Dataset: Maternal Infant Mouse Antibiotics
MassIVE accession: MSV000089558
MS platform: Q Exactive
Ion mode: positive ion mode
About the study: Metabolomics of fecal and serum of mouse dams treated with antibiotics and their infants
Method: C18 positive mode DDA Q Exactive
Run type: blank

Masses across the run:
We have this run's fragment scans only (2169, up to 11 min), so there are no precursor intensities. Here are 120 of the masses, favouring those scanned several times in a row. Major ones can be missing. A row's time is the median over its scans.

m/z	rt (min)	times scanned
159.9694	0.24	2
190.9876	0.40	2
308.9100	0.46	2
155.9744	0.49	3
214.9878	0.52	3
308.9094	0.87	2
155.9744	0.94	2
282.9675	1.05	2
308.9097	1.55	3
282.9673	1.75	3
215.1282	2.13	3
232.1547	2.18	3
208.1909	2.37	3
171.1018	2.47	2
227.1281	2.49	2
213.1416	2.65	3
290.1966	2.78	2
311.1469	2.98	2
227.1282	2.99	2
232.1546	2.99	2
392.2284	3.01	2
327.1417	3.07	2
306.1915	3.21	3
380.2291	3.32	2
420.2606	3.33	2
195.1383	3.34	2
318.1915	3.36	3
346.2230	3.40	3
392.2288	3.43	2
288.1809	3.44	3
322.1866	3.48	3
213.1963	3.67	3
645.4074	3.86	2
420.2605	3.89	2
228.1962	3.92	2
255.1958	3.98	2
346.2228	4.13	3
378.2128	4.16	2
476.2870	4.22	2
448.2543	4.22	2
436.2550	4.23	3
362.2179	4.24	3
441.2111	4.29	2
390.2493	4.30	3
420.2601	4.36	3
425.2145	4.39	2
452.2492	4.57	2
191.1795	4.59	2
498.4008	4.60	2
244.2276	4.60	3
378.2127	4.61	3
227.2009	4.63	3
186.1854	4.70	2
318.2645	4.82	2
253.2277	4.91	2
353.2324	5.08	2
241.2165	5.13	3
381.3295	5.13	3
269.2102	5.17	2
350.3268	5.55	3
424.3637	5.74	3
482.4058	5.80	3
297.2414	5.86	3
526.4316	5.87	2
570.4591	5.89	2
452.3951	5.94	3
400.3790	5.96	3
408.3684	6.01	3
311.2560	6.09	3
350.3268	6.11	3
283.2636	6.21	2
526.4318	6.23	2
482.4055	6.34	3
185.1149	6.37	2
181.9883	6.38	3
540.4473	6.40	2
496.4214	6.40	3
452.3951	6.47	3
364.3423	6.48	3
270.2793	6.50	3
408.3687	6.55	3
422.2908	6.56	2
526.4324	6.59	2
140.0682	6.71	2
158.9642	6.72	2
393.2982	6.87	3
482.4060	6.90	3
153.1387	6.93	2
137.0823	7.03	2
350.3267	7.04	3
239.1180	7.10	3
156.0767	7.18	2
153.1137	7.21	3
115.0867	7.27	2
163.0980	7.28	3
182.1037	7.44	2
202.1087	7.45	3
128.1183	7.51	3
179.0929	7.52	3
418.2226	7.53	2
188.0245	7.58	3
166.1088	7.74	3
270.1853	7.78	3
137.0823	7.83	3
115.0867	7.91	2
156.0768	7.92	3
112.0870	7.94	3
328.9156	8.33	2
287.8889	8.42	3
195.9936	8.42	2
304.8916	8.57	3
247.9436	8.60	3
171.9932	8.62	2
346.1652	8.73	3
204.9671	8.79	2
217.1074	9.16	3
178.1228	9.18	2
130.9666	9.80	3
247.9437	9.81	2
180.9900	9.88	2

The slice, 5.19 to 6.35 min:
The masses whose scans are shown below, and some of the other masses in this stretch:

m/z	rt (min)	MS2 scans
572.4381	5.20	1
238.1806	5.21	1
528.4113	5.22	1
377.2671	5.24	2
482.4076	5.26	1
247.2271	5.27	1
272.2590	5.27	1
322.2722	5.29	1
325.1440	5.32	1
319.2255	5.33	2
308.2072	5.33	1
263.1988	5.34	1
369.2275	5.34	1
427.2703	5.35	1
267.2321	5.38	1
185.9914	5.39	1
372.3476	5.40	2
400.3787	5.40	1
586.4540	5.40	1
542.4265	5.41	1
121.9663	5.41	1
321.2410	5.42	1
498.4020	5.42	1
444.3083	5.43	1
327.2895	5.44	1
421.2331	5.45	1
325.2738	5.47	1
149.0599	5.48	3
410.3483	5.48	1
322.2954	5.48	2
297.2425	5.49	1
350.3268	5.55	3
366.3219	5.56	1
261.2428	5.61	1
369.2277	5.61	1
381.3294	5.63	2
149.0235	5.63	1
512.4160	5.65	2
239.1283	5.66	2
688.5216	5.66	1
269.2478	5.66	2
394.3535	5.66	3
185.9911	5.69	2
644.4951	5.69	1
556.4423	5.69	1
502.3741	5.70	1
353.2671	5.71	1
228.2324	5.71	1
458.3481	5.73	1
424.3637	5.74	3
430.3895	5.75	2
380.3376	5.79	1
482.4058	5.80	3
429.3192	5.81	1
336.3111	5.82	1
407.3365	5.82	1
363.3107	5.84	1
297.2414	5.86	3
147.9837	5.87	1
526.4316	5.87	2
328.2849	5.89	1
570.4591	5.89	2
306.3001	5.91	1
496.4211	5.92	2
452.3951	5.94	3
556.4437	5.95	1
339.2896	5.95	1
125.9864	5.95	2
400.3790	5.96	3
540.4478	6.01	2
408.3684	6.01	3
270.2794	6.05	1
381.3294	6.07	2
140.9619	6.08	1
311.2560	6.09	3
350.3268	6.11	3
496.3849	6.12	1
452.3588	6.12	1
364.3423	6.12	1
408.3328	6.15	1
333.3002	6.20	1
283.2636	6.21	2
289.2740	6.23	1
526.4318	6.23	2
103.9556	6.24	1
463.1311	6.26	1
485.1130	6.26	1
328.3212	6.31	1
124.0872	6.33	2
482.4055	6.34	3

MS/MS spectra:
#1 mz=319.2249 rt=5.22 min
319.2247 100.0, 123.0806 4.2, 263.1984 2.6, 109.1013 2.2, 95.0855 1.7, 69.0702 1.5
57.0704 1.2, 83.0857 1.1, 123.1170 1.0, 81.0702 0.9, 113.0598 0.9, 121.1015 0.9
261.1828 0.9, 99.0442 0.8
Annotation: The ion is C18H32NaO3+. Another ion of the same compound would help confirm this.
Assigned peaks:
- 57.0704 = C4H9+
- 69.0702 = C5H9+
- 81.0702 = C6H9+
- 83.0857 = C6H11+
- 95.0855 = C7H11+
- 99.0442 = C5H7O2+
- 109.1013 = C8H13+
- 113.0598 = C6H9O2+
- 121.1015 = C9H13+
- 123.1170 = C9H15+
- 261.1828 = C15H26NaO2+ loss of C3H6O
- 263.1984 = C15H28NaO2+ loss of C3H4O
- 319.2247 = C18H32NaO3+ precursor

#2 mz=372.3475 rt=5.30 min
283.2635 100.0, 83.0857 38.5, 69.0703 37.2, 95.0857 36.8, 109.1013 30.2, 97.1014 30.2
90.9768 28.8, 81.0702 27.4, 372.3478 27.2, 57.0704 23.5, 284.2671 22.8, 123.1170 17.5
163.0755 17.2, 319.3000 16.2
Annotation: The ion is C22H46NO3+.
Structure candidates for C22H42O3 [M+NH4]+, most likely first:
- 6-heptadecyl-4-hydroxyoxan-2-one, CCCCCCCCCCCCCCCCCC1CC(O)CC(=O)O1: 0.10
- none of these: 0.90
Assigned peaks:
- 57.0704 = C4H9+
- 69.0703 = C5H9+
- 81.0702 = C6H9+
- 83.0857 = C6H11+
- 95.0857 = C7H11+
- 97.1014 = C7H13+
- 109.1013 = C8H13+
- 123.1170 = C9H15+
- 283.2635 = C18H35O2+ loss of C4H11NO
- 319.3000 = C22H39O+ loss of 2 H2O + NH3
- 372.3478 = C22H46NO3+ precursor

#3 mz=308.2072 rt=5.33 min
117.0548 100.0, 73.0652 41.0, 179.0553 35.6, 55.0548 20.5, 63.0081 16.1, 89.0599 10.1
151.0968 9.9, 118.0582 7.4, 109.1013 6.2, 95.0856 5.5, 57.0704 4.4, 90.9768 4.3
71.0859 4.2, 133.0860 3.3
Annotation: Likely formula C14H26O6 ([M+NH4]+, ion C14H30NO6+).
Structure candidates for C14H26O6 [M+NH4]+, most likely first:
- CC(OC(=O)OC(C)(C)C)C(C)OC(=O)OC(C)(C)C: 0.11
- CC(C)(C)OC(=O)OCCCCOC(=O)OC(C)(C)C (in silico): 0.08
- butan-2-yl 3-butan-2-yloxycarbonyloxybutan-2-yl carbonate, CCC(C)OC(=O)OC(C)C(C)OC(=O)OC(C)CC: 0.04
- none of these: 0.77
Assigned peaks:
- 55.0548 = C4H7+
- 57.0704 = C4H9+
- 63.0081 = CH3O3+
- 71.0859 = C5H11+
- 73.0652 = C4H9O+
- 89.0599 = C4H9O2+
- 95.0856 = C7H11+
- 109.1013 = C8H13+
- 117.0548 = C5H9O3+
- 151.0968 = C6H15O4+
- 179.0553 = C6H11O6+

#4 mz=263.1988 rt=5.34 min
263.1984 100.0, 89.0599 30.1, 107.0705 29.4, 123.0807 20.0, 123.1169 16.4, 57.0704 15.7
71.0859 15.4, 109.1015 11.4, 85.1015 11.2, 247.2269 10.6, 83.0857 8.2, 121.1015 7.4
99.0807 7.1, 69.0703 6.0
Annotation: Best ion formula, uncertain: C15H28NaO2+. Another ion of the same compound would help confirm this.
Assigned peaks:
- 57.0704 = C4H9+
- 69.0703 = C5H9+
- 71.0859 = C5H11+
- 83.0857 = C6H11+
- 85.1015 = C6H13+
- 99.0807 = C6H11O+
- 109.1015 = C8H13+
- 121.1015 = C9H13+
- 123.1169 = C9H15+
- 263.1984 = C15H28NaO2+ precursor

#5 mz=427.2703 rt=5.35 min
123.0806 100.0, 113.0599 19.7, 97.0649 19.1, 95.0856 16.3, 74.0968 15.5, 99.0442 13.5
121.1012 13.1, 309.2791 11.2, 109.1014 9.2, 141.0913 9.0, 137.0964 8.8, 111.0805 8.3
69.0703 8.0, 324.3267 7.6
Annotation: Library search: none. Candidate ion formulas, none certain: C24H35N4O3+, score 0.18. Fragments with one fitting formula: 141.0913 C8H13O2+, 137.0964 C9H13O+, 121.1012 C9H13+, 113.0599 C6H9O2+, 111.0805 C7H11O+, 109.1014 C8H13+, 99.0442 C5H7O2+, 97.0649 C6H9O+, 95.0856 C7H11+, 74.0968 C4H12N+, 69.0703 C5H9+.

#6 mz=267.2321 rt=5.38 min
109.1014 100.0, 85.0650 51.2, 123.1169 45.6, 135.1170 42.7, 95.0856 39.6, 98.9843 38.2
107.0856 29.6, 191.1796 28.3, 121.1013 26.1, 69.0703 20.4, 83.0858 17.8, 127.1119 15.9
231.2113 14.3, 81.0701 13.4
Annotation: Likely formula C17H30O2 ([M+H]+, ion C17H31O2+).
Assigned peaks:
- 69.0703 = C5H9+
- 81.0701 = C6H9+
- 83.0858 = C6H11+
- 85.0650 = C5H9O+
- 95.0856 = C7H11+
- 107.0856 = C8H11+
- 109.1014 = C8H13+
- 121.1013 = C9H13+
- 123.1169 = C9H15+
- 127.1119 = C8H15O+
- 135.1170 = C10H15+
- 191.1796 = C14H23+ loss of C3H8O2
- 231.2113 = C17H27+ loss of 2 H2O

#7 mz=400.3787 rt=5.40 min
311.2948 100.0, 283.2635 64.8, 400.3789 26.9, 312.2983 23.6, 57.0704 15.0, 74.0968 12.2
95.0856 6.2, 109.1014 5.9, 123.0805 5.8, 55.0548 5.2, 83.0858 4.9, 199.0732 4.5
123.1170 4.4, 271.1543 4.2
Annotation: Best ion formula, uncertain: C24H50NO3+.
Assigned peaks:
- 55.0548 = C4H7+
- 57.0704 = C4H9+
- 74.0968 = C4H12N+
- 83.0858 = C6H11+
- 95.0856 = C7H11+
- 109.1014 = C8H13+
- 123.1170 = C9H15+
- 283.2635 = C18H35O2+
- 311.2948 = C20H39O2+ loss of C4H11NO
- 400.3789 = C24H50NO3+ precursor

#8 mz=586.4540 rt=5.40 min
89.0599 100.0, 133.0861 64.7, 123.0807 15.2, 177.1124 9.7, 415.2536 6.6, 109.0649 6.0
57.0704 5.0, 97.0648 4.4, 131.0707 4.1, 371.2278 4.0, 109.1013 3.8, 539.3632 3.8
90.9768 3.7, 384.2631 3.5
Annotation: Likely formula C29H60O10 ([M+NH4]+, ion C29H64NO10+). Class: Organooxygen compounds.
Structure candidates for C29H60O10 [M+NH4]+, most likely first:
- CCCCCCCCCCCOCCOCCOCCOCCOCCOCCOCCOCCOCCO: 0.17
- CCCCCCCCCC(C)OCCOCCOCCOCCOCCOCCOCCOCCOCCO (in silico): 0.05
- none of these: 0.78
Assigned peaks:
- 57.0704 = C4H9+
- 89.0599 = C4H9O2+
- 97.0648 = C6H9O+
- 109.0649 = C7H9O+
- 131.0707 = C6H11O3+
- 133.0861 = C6H13O3+
- 177.1124 = C8H17O4+
- 415.2536 = C18H39O10+

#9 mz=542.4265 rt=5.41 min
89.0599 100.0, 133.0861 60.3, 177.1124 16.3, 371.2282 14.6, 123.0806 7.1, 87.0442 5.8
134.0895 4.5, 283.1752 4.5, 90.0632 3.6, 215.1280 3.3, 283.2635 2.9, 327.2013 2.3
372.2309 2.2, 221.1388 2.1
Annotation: Likely formula C27H56O9 ([M+NH4]+, ion C27H60NO9+).
Structure candidates for C27H56O9 [M+NH4]+, most likely first:
- CCCCCCCCCCCOCCOCCOCCOCCOCCOCCOCCOCCO: 0.18
- CCCCCCCCCC(C)OCCOCCOCCOCCOCCOCCOCCOCCO (in silico): 0.10
- CCCCCCCCC(CC)OCCOCCOCCOCCOCCOCCOCCOCCO (in silico): 0.04
- none of these: 0.68
Assigned peaks:
- 87.0442 = C4H7O2+
- 89.0599 = C4H9O2+
- 133.0861 = C6H13O3+
- 177.1124 = C8H17O4+
- 283.1752 = C12H27O7+
- 371.2282 = C16H35O9+

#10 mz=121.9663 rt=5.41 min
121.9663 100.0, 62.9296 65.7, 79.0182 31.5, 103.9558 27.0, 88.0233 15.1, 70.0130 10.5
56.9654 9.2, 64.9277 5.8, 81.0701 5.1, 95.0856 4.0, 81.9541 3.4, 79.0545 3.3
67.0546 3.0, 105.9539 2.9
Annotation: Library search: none. No confident formula. Precursor loses H2O to 103.9558.

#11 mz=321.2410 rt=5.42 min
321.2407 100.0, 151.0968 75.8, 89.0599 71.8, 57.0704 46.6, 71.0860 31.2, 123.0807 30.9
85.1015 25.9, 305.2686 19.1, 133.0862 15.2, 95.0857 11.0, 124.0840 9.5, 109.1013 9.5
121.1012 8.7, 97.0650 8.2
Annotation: Best ion formula, uncertain: C18H34NaO3+. The call may need more than this one scan.
Assigned peaks:
- 57.0704 = C4H9+
- 71.0860 = C5H11+
- 85.1015 = C6H13+
- 95.0857 = C7H11+
- 97.0650 = C6H9O+
- 109.1013 = C8H13+
- 121.1012 = C9H13+
- 321.2407 = C18H34NaO3+ precursor

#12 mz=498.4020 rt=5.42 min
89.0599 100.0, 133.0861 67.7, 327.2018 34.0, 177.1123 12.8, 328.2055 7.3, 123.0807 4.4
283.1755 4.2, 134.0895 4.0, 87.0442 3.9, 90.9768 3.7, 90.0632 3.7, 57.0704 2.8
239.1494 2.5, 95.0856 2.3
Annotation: Likely formula C25H52O8 ([M+NH4]+, ion C25H56NO8+). Class: Organooxygen compounds.
Structure candidates for C25H52O8 [M+NH4]+, most likely first:
- CCCCCCCCCCCOCCOCCOCCOCCOCCOCCOCCO: 0.10
- CCCCCCCCCC(C)OCCOCCOCCOCCOCCOCCOCCO (in silico): 0.03
- none of these: 0.87
Assigned peaks:
- 89.0599 = C4H9O2+
- 133.0861 = C6H13O3+
- 177.1123 = C8H17O4+
- 283.1755 = C12H27O7+
- 327.2018 = C14H31O8+

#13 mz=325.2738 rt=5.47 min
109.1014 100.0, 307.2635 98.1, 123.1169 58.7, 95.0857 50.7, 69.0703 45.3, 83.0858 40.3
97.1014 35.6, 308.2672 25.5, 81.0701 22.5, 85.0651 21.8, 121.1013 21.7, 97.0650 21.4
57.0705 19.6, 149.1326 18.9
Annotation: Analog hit: FA 16:1 | [M+H-H2O]+ | delta +88.0524 | +C4H8O2. Ion formula C20H37O3+. Treat the relationship as a lead only.
Assigned peaks:
- 57.0705 = C4H9+
- 69.0703 = C5H9+
- 81.0701 = C6H9+
- 83.0858 = C6H11+
- 85.0651 = C5H9O+
- 95.0857 = C7H11+
- 97.0650 = C6H9O+
- 97.1014 = C7H13+
- 109.1014 = C8H13+
- 121.1013 = C9H13+
- 123.1169 = C9H15+
- 149.1326 = C11H17+
- 307.2635 = C20H35O2+ loss of H2O

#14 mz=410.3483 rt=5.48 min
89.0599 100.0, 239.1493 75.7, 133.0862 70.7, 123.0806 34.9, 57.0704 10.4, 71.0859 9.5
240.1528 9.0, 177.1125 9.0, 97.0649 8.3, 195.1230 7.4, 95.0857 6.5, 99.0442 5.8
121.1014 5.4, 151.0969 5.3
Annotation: Likely formula C21H44O6 ([M+NH4]+, ion C21H48NO6+). Class: Organooxygen compounds.
Structure candidates for C21H44O6 [M+NH4]+, most likely first:
- 2-[2-[2-[2-(2-undecoxyethoxy)ethoxy]ethoxy]ethoxy]ethanol, CCCCCCCCCCCOCCOCCOCCOCCOCCO: 0.23
- CCCCCCCCCC(C)OCCOCCOCCOCCOCCO: 0.13
- none of these: 0.64
Assigned peaks:
- 57.0704 = C4H9+
- 71.0859 = C5H11+
- 95.0857 = C7H11+
- 97.0649 = C6H9O+
- 99.0442 = C5H7O2+
- 121.1014 = C9H13+
- 151.0969 = C6H15O4+
- 195.1230 = C8H19O5+
- 239.1493 = C10H23O6+

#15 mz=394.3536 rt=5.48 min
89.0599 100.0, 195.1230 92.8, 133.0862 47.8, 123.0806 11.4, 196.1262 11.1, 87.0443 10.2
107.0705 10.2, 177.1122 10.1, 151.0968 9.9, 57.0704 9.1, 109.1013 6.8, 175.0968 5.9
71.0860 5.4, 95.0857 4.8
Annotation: Likely formula C21H44O5 ([M+NH4]+, ion C21H48NO5+). Class: Organooxygen compounds.
Structure candidates for C21H44O5 [M+NH4]+, most likely first:
- 2-[2-[2-(2-tridecoxyethoxy)ethoxy]ethoxy]ethanol, CCCCCCCCCCCCCOCCOCCOCCOCCO: 0.13
- 2-[2-[2-(2-tridecan-7-yloxyethoxy)ethoxy]ethoxy]ethanol, CCCCCCC(CCCCCC)OCCOCCOCCOCCO: 0.06
- CCCCCCCCCCCC(C)OCCOCCOCCOCCO (in silico): 0.04
- none of these: 0.77
Assigned peaks:
- 57.0704 = C4H9+
- 71.0860 = C5H11+
- 87.0443 = C4H7O2+
- 95.0857 = C7H11+
- 107.0705 = C4H11O3+
- 109.1013 = C8H13+
- 151.0968 = C6H15O4+
- 175.0968 = C8H15O4+
- 195.1230 = C8H19O5+

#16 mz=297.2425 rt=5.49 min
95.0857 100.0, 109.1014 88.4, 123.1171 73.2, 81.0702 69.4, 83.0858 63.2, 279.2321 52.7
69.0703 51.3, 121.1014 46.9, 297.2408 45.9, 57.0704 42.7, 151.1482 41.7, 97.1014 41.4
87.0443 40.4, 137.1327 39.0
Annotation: The ion is C18H33O3+.
Assigned peaks:
- 57.0704 = C4H9+
- 69.0703 = C5H9+
- 81.0702 = C6H9+
- 83.0858 = C6H11+
- 87.0443 = C4H7O2+
- 95.0857 = C7H11+
- 97.1014 = C7H13+
- 109.1014 = C8H13+
- 121.1014 = C9H13+
- 123.1171 = C9H15+
- 137.1327 = C10H17+
- 151.1482 = C11H19+
- 279.2321 = C18H31O2+ loss of H2O
- 297.2408 = C18H33O3+ precursor

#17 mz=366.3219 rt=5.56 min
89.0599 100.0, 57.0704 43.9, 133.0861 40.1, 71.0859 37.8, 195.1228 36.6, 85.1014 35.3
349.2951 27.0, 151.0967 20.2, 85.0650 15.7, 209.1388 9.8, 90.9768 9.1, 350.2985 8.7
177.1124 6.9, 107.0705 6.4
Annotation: Likely formula C19H40O5 ([M+NH4]+, ion C19H44NO5+). Class: Organooxygen compounds.
Structure candidates for C19H40O5 [M+NH4]+, most likely first:
- 2-[2-[2-(2-undecoxyethoxy)ethoxy]ethoxy]ethanol, CCCCCCCCCCCOCCOCCOCCOCCO: 0.50
- 2-[2-[2-[2-(9-methyldecoxy)ethoxy]ethoxy]ethoxy]ethanol, CC(C)CCCCCCCCOCCOCCOCCOCCO: 0.04
- none of these: 0.46
Assigned peaks:
- 57.0704 = C4H9+
- 71.0859 = C5H11+
- 85.0650 = C5H9O+
- 85.1014 = C6H13+
- 107.0705 = C4H11O3+
- 151.0967 = C6H15O4+
- 195.1228 = C8H19O5+
- 209.1388 = C9H21O5+
- 349.2951 = C19H41O5+ loss of NH3

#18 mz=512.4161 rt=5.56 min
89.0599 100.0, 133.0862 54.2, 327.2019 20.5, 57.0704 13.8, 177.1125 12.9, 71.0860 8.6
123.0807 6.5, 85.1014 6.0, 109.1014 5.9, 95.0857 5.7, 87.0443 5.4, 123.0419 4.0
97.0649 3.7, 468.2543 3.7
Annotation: Likely formula C26H54O8 ([M+NH4]+, ion C26H58NO8+). Class: Organooxygen compounds.
Assigned peaks:
- 57.0704 = C4H9+
- 71.0860 = C5H11+
- 85.1014 = C6H13+
- 87.0443 = C4H7O2+
- 89.0599 = C4H9O2+
- 95.0857 = C7H11+
- 109.1014 = C8H13+
- 133.0862 = C6H13O3+
- 177.1125 = C8H17O4+
- 327.2019 = C14H31O8+

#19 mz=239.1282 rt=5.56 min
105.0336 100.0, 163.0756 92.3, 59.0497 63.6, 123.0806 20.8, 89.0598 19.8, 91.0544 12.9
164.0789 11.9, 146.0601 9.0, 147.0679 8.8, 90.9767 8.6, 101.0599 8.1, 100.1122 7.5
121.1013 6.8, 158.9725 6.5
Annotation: Likely formula C13H18O4 ([M+H]+, ion C13H19O4+).
Structure candidates for C13H18O4 [M+H]+, most likely first:
- 2-[2-(2-methoxyethoxy)ethoxy]-1-phenylethanone, COCCOCCOCC(=O)c1ccccc1: 0.14
- 1-(2-hydroxypropoxy)propan-2-yl benzoate, CC(O)COCC(C)OC(=O)c1ccccc1: 0.09
- none of these: 0.77
Assigned peaks:
- 59.0497 = C3H7O+
- 89.0598 = C4H9O2+
- 91.0544 = C7H7+
- 101.0599 = C5H9O2+
- 105.0336 = C7H5O+
- 121.1013 = C9H13+
- 163.0756 = C10H11O2+ loss of C3H8O2

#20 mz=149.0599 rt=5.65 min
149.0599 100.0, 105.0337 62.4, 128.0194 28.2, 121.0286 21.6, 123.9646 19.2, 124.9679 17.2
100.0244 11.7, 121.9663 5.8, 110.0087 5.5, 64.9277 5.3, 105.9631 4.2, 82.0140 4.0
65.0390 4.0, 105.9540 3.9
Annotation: The ion is C9H9O2+.
Structure candidates for C9H8O2 [M+H]+, most likely first:
- Vinyl benzoate, C=COC(=O)c1ccccc1: 0.31
- 4-Chromanone, O=C1CCOc2ccccc21: 0.04
- none of these: 0.65
Assigned peaks:
- 65.0390 = C5H5+ loss of C4H4O2
- 105.0337 = C7H5O+ loss of C2H4O
- 121.0286 = C7H5O2+ loss of C2H4
- 149.0599 = C9H9O2+ precursor

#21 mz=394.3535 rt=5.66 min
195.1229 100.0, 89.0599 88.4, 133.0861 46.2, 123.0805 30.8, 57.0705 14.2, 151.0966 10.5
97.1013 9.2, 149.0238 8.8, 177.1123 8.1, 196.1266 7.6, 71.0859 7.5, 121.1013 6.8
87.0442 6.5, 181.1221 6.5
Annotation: Likely formula C21H44O5 ([M+NH4]+, ion C21H48NO5+). Class: Organooxygen compounds.
Structure candidates for C21H44O5 [M+NH4]+, most likely first:
- 2-[2-[2-(2-tridecoxyethoxy)ethoxy]ethoxy]ethanol, CCCCCCCCCCCCCOCCOCCOCCOCCO: 0.13
- 2-[2-[2-(2-tridecan-7-yloxyethoxy)ethoxy]ethoxy]ethanol, CCCCCCC(CCCCCC)OCCOCCOCCOCCO: 0.06
- CCCCCCCCCCCC(C)OCCOCCOCCOCCO (in silico): 0.04
- none of these: 0.77
Assigned peaks:
- 57.0705 = C4H9+
- 71.0859 = C5H11+
- 87.0442 = C4H7O2+
- 97.1013 = C7H13+
- 121.1013 = C9H13+
- 151.0966 = C6H15O4+
- 181.1221 = C11H17O2+
- 195.1229 = C8H19O5+

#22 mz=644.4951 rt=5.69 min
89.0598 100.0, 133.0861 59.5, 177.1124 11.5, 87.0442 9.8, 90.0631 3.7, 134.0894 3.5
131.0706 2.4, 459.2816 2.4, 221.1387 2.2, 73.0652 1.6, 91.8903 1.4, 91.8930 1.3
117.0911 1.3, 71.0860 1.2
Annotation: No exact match. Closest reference: Polidocanol, CCCCCCCCCCCCOCCOCCOCCOCCOCCOCCOCCOCCOCCO ([M+NH4]+ 600.4681), shifted by +44.0262 (+C2H4O). So [M+NH4]+ of C32H66O11. Treat the relationship as a lead only.
Assigned peaks:
- 71.0860 = C5H11+
- 73.0652 = C4H9O+
- 87.0442 = C4H7O2+
- 89.0598 = C4H9O2+
- 117.0911 = C6H13O2+
- 131.0706 = C6H11O3+
- 133.0861 = C6H13O3+
- 177.1124 = C8H17O4+
- 221.1387 = C10H21O5+
- 459.2816 = C20H43O11+

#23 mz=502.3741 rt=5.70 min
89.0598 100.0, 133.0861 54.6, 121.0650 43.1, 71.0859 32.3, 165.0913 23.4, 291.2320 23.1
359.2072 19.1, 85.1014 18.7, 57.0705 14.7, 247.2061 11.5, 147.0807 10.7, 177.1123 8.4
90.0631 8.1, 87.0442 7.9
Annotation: The ion is C27H52NO7+. Class: Benzene and substituted derivatives.
Assigned peaks:
- 57.0705 = C4H9+
- 71.0859 = C5H11+
- 85.1014 = C6H13+
- 87.0442 = C4H7O2+
- 121.0650 = C8H9O+
- 147.0807 = C10H11O+
- 165.0913 = C10H13O2+
- 247.2061 = C17H27O+
- 359.2072 = C18H31O7+

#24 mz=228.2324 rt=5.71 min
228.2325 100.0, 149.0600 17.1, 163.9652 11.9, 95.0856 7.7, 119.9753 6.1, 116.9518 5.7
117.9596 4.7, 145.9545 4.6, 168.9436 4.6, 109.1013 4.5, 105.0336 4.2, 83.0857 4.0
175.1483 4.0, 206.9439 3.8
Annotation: Best ion formula, uncertain: C14H30NO+. The call may need more than this one scan.

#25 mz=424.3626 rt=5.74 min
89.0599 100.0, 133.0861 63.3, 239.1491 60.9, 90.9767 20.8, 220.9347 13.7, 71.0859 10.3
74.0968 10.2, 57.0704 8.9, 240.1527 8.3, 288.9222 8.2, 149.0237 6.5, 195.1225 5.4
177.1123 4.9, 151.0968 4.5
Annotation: Likely Laureth-5, CCCCCCCCCCCCOCCOCCOCCOCCOCCO or a close isomer (C22H46O6, [M+NH4]+). Class: Organooxygen compounds.
Structure candidates for C22H46O6 [M+NH4]+, most likely first:
- Laureth-5, CCCCCCCCCCCCOCCOCCOCCOCCOCCO: 0.47
- CCCCCCCCCCC(C)OCCOCCOCCOCCOCCO: 0.17
- CCCCCCCCCC(CC)OCCOCCOCCOCCOCCO: 0.09
- CCCCCCCC(CCCC)OCCOCCOCCOCCOCCO: 0.04
- none of these: 0.23
Assigned peaks:
- 57.0704 = C4H9+
- 71.0859 = C5H11+
- 151.0968 = C6H15O4+
- 195.1225 = C8H19O5+
- 239.1491 = C10H23O6+

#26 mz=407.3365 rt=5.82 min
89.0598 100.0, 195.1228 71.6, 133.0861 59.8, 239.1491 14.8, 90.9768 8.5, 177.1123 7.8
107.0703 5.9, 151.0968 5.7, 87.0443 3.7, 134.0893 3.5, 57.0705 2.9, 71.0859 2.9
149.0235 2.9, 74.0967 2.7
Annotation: Elutes with scan 25, and the two masses fit one molecule, C22H46O6, as [M+NH4]+ there and [M+H]+ here. Tentative: Laureth-5 (C22H46O6, [M+H]+), C(O)COCCOCCOCCOCCOCCCCCCCCCCCC, or a close isomer. Branching and double-bond position are not determined by this spectrum.
Assigned peaks:
- 57.0705 = C4H9+
- 71.0859 = C5H11+
- 151.0968 = C6H15O4+
- 195.1228 = C8H19O5+
- 239.1491 = C10H23O6+

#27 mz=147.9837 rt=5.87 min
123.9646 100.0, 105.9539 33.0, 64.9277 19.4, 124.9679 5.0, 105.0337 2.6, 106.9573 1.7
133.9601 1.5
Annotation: Reads as inorganic or metal-containing ion.

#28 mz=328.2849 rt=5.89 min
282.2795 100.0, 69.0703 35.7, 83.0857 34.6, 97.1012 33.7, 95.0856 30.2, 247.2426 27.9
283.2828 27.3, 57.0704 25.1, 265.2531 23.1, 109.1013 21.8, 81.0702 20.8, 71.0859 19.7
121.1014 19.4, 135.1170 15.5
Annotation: The ion is C19H38NO3+.
Assigned peaks:
- 57.0704 = C4H9+
- 69.0703 = C5H9+
- 71.0859 = C5H11+
- 81.0702 = C6H9+
- 83.0857 = C6H11+
- 95.0856 = C7H11+
- 97.1012 = C7H13+
- 109.1013 = C8H13+
- 121.1014 = C9H13+
- 135.1170 = C10H15+
- 247.2426 = C18H31+
- 265.2531 = C18H33O+ loss of CH5NO2
- 282.2795 = C18H36NO+ loss of CH2O2

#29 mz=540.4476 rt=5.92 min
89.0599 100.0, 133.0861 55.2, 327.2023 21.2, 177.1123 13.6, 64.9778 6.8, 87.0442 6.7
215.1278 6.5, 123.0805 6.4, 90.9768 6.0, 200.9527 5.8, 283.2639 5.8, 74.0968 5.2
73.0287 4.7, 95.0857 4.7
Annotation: [M+NH4]+ of C28H58O8; a weak lead is CCCCCCCCCCCCCCOCCOCCOCCOCCOCCOCCOCCO or something close to it. Class: Organooxygen compounds.
Assigned peaks:
- 73.0287 = C3H5O2+
- 87.0442 = C4H7O2+
- 95.0857 = C7H11+
- 215.1278 = C11H19O4+
- 283.2639 = C18H35O2+
- 327.2023 = C14H31O8+

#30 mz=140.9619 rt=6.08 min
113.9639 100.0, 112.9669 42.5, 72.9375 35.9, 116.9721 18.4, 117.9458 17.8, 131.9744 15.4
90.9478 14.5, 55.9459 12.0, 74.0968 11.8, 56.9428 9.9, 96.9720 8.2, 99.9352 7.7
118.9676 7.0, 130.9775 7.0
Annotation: Reads as inorganic or metal-containing ion.

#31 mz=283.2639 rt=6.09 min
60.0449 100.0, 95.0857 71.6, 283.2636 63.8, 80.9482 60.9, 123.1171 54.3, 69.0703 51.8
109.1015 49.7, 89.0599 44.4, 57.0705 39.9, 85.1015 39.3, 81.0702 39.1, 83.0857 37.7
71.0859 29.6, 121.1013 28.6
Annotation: The ion is C18H35O2+.
Assigned peaks:
- 57.0705 = C4H9+
- 69.0703 = C5H9+
- 71.0859 = C5H11+
- 81.0702 = C6H9+
- 83.0857 = C6H11+
- 85.1015 = C6H13+
- 95.0857 = C7H11+
- 109.1015 = C8H13+
- 121.1013 = C9H13+
- 123.1171 = C9H15+
- 283.2636 = C18H35O2+ precursor

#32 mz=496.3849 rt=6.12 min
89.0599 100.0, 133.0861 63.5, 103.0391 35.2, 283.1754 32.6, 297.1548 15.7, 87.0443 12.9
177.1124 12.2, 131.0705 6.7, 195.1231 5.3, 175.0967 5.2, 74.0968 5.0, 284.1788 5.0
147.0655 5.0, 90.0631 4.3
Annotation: Likely formula C25H50O8 ([M+NH4]+, ion C25H54NO8+). Class: Carboxylic acids and derivatives.
Structure candidates for C25H50O8 [M+NH4]+, most likely first:
- CCCCCCCCCCCCCOCCOCCOCCOCCOCCOCC(=O)O: 0.07
- CCCCCCCCCCCCCOC(=O)COCCOCCOCCOCCOCCO (in silico): 0.03
- none of these: 0.90
Assigned peaks:
- 87.0443 = C4H7O2+
- 89.0599 = C4H9O2+
- 103.0391 = C4H7O3+
- 131.0705 = C6H11O3+
- 133.0861 = C6H13O3+
- 147.0655 = C6H11O4+
- 175.0967 = C8H15O4+
- 177.1124 = C8H17O4+
- 195.1231 = C8H19O5+
- 283.1754 = C12H27O7+
- 297.1548 = C12H25O8+

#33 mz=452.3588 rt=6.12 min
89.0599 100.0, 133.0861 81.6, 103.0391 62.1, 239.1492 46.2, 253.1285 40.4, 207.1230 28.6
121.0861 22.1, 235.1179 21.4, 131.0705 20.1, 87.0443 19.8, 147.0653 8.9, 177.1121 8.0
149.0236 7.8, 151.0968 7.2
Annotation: Likely formula C23H46O7 ([M+NH4]+, ion C23H50NO7+). Class: Carboxylic acids and derivatives.
Assigned peaks:
- 87.0443 = C4H7O2+
- 89.0599 = C4H9O2+
- 103.0391 = C4H7O3+
- 121.0861 = C5H13O3+
- 131.0705 = C6H11O3+
- 133.0861 = C6H13O3+
- 147.0653 = C6H11O4+
- 151.0968 = C6H15O4+
- 177.1121 = C8H17O4+
- 207.1230 = C9H19O5+
- 235.1179 = C10H19O6+
- 239.1492 = C10H23O6+
- 253.1285 = C10H21O7+

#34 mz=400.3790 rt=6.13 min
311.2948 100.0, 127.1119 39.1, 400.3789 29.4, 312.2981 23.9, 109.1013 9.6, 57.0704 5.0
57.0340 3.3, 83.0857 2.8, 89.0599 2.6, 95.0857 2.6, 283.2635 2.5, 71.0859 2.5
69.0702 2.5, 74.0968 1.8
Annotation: The ion is C24H50NO3+.
Structure candidates for C24H50NO3 [M]+, most likely first:
- 2-hydroxyethyl-dimethyl-(2-octadecanoyloxyethyl)azanium, CCCCCCCCCCCCCCCCCC(=O)OCC[N+](C)(C)CCO: 0.46
- none of these: 0.54
Assigned peaks:
- 57.0704 = C4H9+
- 109.1013 = C8H13+
- 127.1119 = C8H15O+
- 311.2948 = C20H39O2+ loss of C4H11NO
- 400.3789 = C24H50NO3+ precursor

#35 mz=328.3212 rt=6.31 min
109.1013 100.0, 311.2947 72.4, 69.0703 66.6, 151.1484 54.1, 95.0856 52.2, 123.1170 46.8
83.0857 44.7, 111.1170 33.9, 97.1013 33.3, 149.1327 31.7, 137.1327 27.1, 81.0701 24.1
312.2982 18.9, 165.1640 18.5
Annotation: Likely formula C20H38O2 ([M+NH4]+, ion C20H42NO2+).
Assigned peaks:
- 69.0703 = C5H9+
- 81.0701 = C6H9+
- 83.0857 = C6H11+
- 95.0856 = C7H11+
- 97.1013 = C7H13+
- 109.1013 = C8H13+
- 111.1170 = C8H15+
- 123.1170 = C9H15+
- 137.1327 = C10H17+
- 149.1327 = C11H17+
- 151.1484 = C11H19+
- 165.1640 = C12H21+
- 311.2947 = C20H39O2+ loss of NH3

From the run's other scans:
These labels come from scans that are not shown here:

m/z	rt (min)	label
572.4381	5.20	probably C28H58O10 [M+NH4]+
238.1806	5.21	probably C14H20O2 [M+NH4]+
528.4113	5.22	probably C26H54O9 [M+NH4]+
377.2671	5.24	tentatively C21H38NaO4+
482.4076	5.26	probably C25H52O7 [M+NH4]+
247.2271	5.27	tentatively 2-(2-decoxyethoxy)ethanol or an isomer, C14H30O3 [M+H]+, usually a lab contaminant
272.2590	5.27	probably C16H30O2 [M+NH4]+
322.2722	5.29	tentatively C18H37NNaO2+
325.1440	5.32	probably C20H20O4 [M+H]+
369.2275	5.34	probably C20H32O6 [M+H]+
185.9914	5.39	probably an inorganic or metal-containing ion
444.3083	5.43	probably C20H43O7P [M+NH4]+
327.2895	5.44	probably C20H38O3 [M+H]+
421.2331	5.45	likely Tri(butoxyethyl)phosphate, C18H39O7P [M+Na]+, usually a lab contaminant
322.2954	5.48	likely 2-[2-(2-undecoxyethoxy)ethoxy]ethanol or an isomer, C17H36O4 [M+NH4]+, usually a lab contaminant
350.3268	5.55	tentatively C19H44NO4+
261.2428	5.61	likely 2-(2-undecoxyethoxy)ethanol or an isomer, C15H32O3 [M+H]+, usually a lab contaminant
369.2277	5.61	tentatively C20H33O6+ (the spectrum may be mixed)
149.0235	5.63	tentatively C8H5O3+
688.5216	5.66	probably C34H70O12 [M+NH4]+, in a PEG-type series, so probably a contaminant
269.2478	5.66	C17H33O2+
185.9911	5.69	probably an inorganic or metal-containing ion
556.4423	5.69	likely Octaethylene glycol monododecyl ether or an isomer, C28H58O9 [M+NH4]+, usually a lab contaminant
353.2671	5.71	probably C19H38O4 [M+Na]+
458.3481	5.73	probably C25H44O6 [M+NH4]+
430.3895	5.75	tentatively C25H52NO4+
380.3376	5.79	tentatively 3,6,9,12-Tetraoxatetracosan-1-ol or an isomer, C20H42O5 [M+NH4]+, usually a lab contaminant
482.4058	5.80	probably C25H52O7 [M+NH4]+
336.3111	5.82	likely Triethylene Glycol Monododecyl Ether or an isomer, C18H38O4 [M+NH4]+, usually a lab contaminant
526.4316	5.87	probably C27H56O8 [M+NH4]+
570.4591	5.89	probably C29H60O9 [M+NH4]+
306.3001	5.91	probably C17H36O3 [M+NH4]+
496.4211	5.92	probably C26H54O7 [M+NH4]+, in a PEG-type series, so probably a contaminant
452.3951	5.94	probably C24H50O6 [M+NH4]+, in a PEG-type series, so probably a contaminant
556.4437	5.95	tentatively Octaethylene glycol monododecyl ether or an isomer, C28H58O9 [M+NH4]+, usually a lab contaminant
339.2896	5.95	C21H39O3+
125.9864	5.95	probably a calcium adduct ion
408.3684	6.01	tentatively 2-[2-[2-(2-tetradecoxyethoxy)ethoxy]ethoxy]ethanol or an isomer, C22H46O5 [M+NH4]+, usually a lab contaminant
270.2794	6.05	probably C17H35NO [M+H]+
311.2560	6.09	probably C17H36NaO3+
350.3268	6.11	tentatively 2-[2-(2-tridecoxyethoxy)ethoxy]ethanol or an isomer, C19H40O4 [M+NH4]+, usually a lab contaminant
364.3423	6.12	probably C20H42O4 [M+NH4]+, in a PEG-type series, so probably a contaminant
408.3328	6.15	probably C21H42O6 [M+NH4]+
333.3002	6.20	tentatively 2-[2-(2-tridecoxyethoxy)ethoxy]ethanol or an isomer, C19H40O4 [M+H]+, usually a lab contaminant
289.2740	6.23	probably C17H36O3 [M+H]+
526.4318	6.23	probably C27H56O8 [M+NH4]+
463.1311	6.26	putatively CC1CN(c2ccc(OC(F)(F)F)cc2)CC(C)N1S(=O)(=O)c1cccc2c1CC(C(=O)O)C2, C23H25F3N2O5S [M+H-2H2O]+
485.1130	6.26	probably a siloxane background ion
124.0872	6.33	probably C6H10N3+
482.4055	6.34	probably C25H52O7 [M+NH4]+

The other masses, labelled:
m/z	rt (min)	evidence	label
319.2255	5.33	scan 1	probably C18H32NaO3+
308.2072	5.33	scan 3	probably C14H26O6 [M+NH4]+
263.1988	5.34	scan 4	tentatively C15H28NaO2+
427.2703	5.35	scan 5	unlabelled
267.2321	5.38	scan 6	probably C17H30O2 [M+H]+
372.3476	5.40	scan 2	C22H46NO3+
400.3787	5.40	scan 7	tentatively C24H50NO3+
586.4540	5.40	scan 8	probably C29H60O10 [M+NH4]+, in a PEG-type series, so probably a contaminant
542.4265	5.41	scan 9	probably C27H56O9 [M+NH4]+, in a PEG-type series, so probably a contaminant
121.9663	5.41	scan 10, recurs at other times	unlabelled (perhaps background, or a peak's tail)
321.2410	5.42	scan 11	tentatively C18H34NaO3+
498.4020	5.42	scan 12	probably C25H52O8 [M+NH4]+, in a PEG-type series, so probably a contaminant
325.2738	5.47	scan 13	C20H37O3+
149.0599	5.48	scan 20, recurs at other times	C9H9O2+ (perhaps background, or a peak's tail)
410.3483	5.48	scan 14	probably C21H44O6 [M+NH4]+, in a PEG-type series, so probably a contaminant
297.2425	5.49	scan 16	C18H33O3+
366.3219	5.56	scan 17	probably C19H40O5 [M+NH4]+, in a PEG-type series, so probably a contaminant
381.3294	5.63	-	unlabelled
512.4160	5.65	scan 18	probably C26H54O8 [M+NH4]+, in a PEG-type series, so probably a contaminant
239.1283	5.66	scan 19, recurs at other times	probably C13H18O4 [M+H]+ (perhaps background, or a peak's tail)
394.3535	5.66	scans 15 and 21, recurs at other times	probably C21H44O5 [M+NH4]+ (perhaps background, or a peak's tail)
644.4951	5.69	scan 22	probably C32H66O11 [M+NH4]+, in a PEG-type series, so probably a contaminant
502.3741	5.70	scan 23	C27H52NO7+
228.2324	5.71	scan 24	tentatively C14H30NO+
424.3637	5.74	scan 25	likely Laureth-5 or an isomer, C22H46O6 [M+NH4]+, usually a lab contaminant
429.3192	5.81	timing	probably [M+Na]+ of the molecule that gives 424.3637 (likely Laureth-5 or an isomer), usually a lab contaminant
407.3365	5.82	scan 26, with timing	probably [M+H]+ of the molecule that gives 424.3637 (likely Laureth-5 or an isomer), usually a lab contaminant
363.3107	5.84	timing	probably [M+H]+ of the molecule that gives 380.3376 (tentatively 3,6,9,12-Tetraoxatetracosan-1-ol or an isomer), usually a lab contaminant
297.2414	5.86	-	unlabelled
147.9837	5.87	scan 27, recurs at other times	probably an inorganic or metal-containing ion (perhaps background, or a peak's tail)
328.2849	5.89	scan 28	C19H38NO3+
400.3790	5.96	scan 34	C24H50NO3+
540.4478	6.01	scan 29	tentatively CCCCCCCCCCCCCCOCCOCCOCCOCCOCCOCCOCCO or an isomer, C28H58O8 [M+NH4]+, usually a lab contaminant
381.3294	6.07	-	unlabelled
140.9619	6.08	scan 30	probably an inorganic or metal-containing ion
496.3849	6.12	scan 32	probably C25H50O8 [M+NH4]+
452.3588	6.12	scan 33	probably C23H46O7 [M+NH4]+
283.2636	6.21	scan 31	C18H35O2+
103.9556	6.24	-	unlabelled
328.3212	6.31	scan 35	probably C20H38O2 [M+NH4]+

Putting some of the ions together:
- At 5.74 min, 3 masses probably come from one molecule, likely Laureth-5 or an isomer (C22H46O6), usually a lab contaminant: 424.3637 [M+NH4]+, 407.3365 [M+H]+ and 429.3192 [M+Na]+.
- At 5.79 min, 2 masses probably come from one molecule, tentatively 3,6,9,12-Tetraoxatetracosan-1-ol or an isomer (C20H42O5), usually a lab contaminant: 380.3376 [M+NH4]+ and 363.3107 [M+H]+.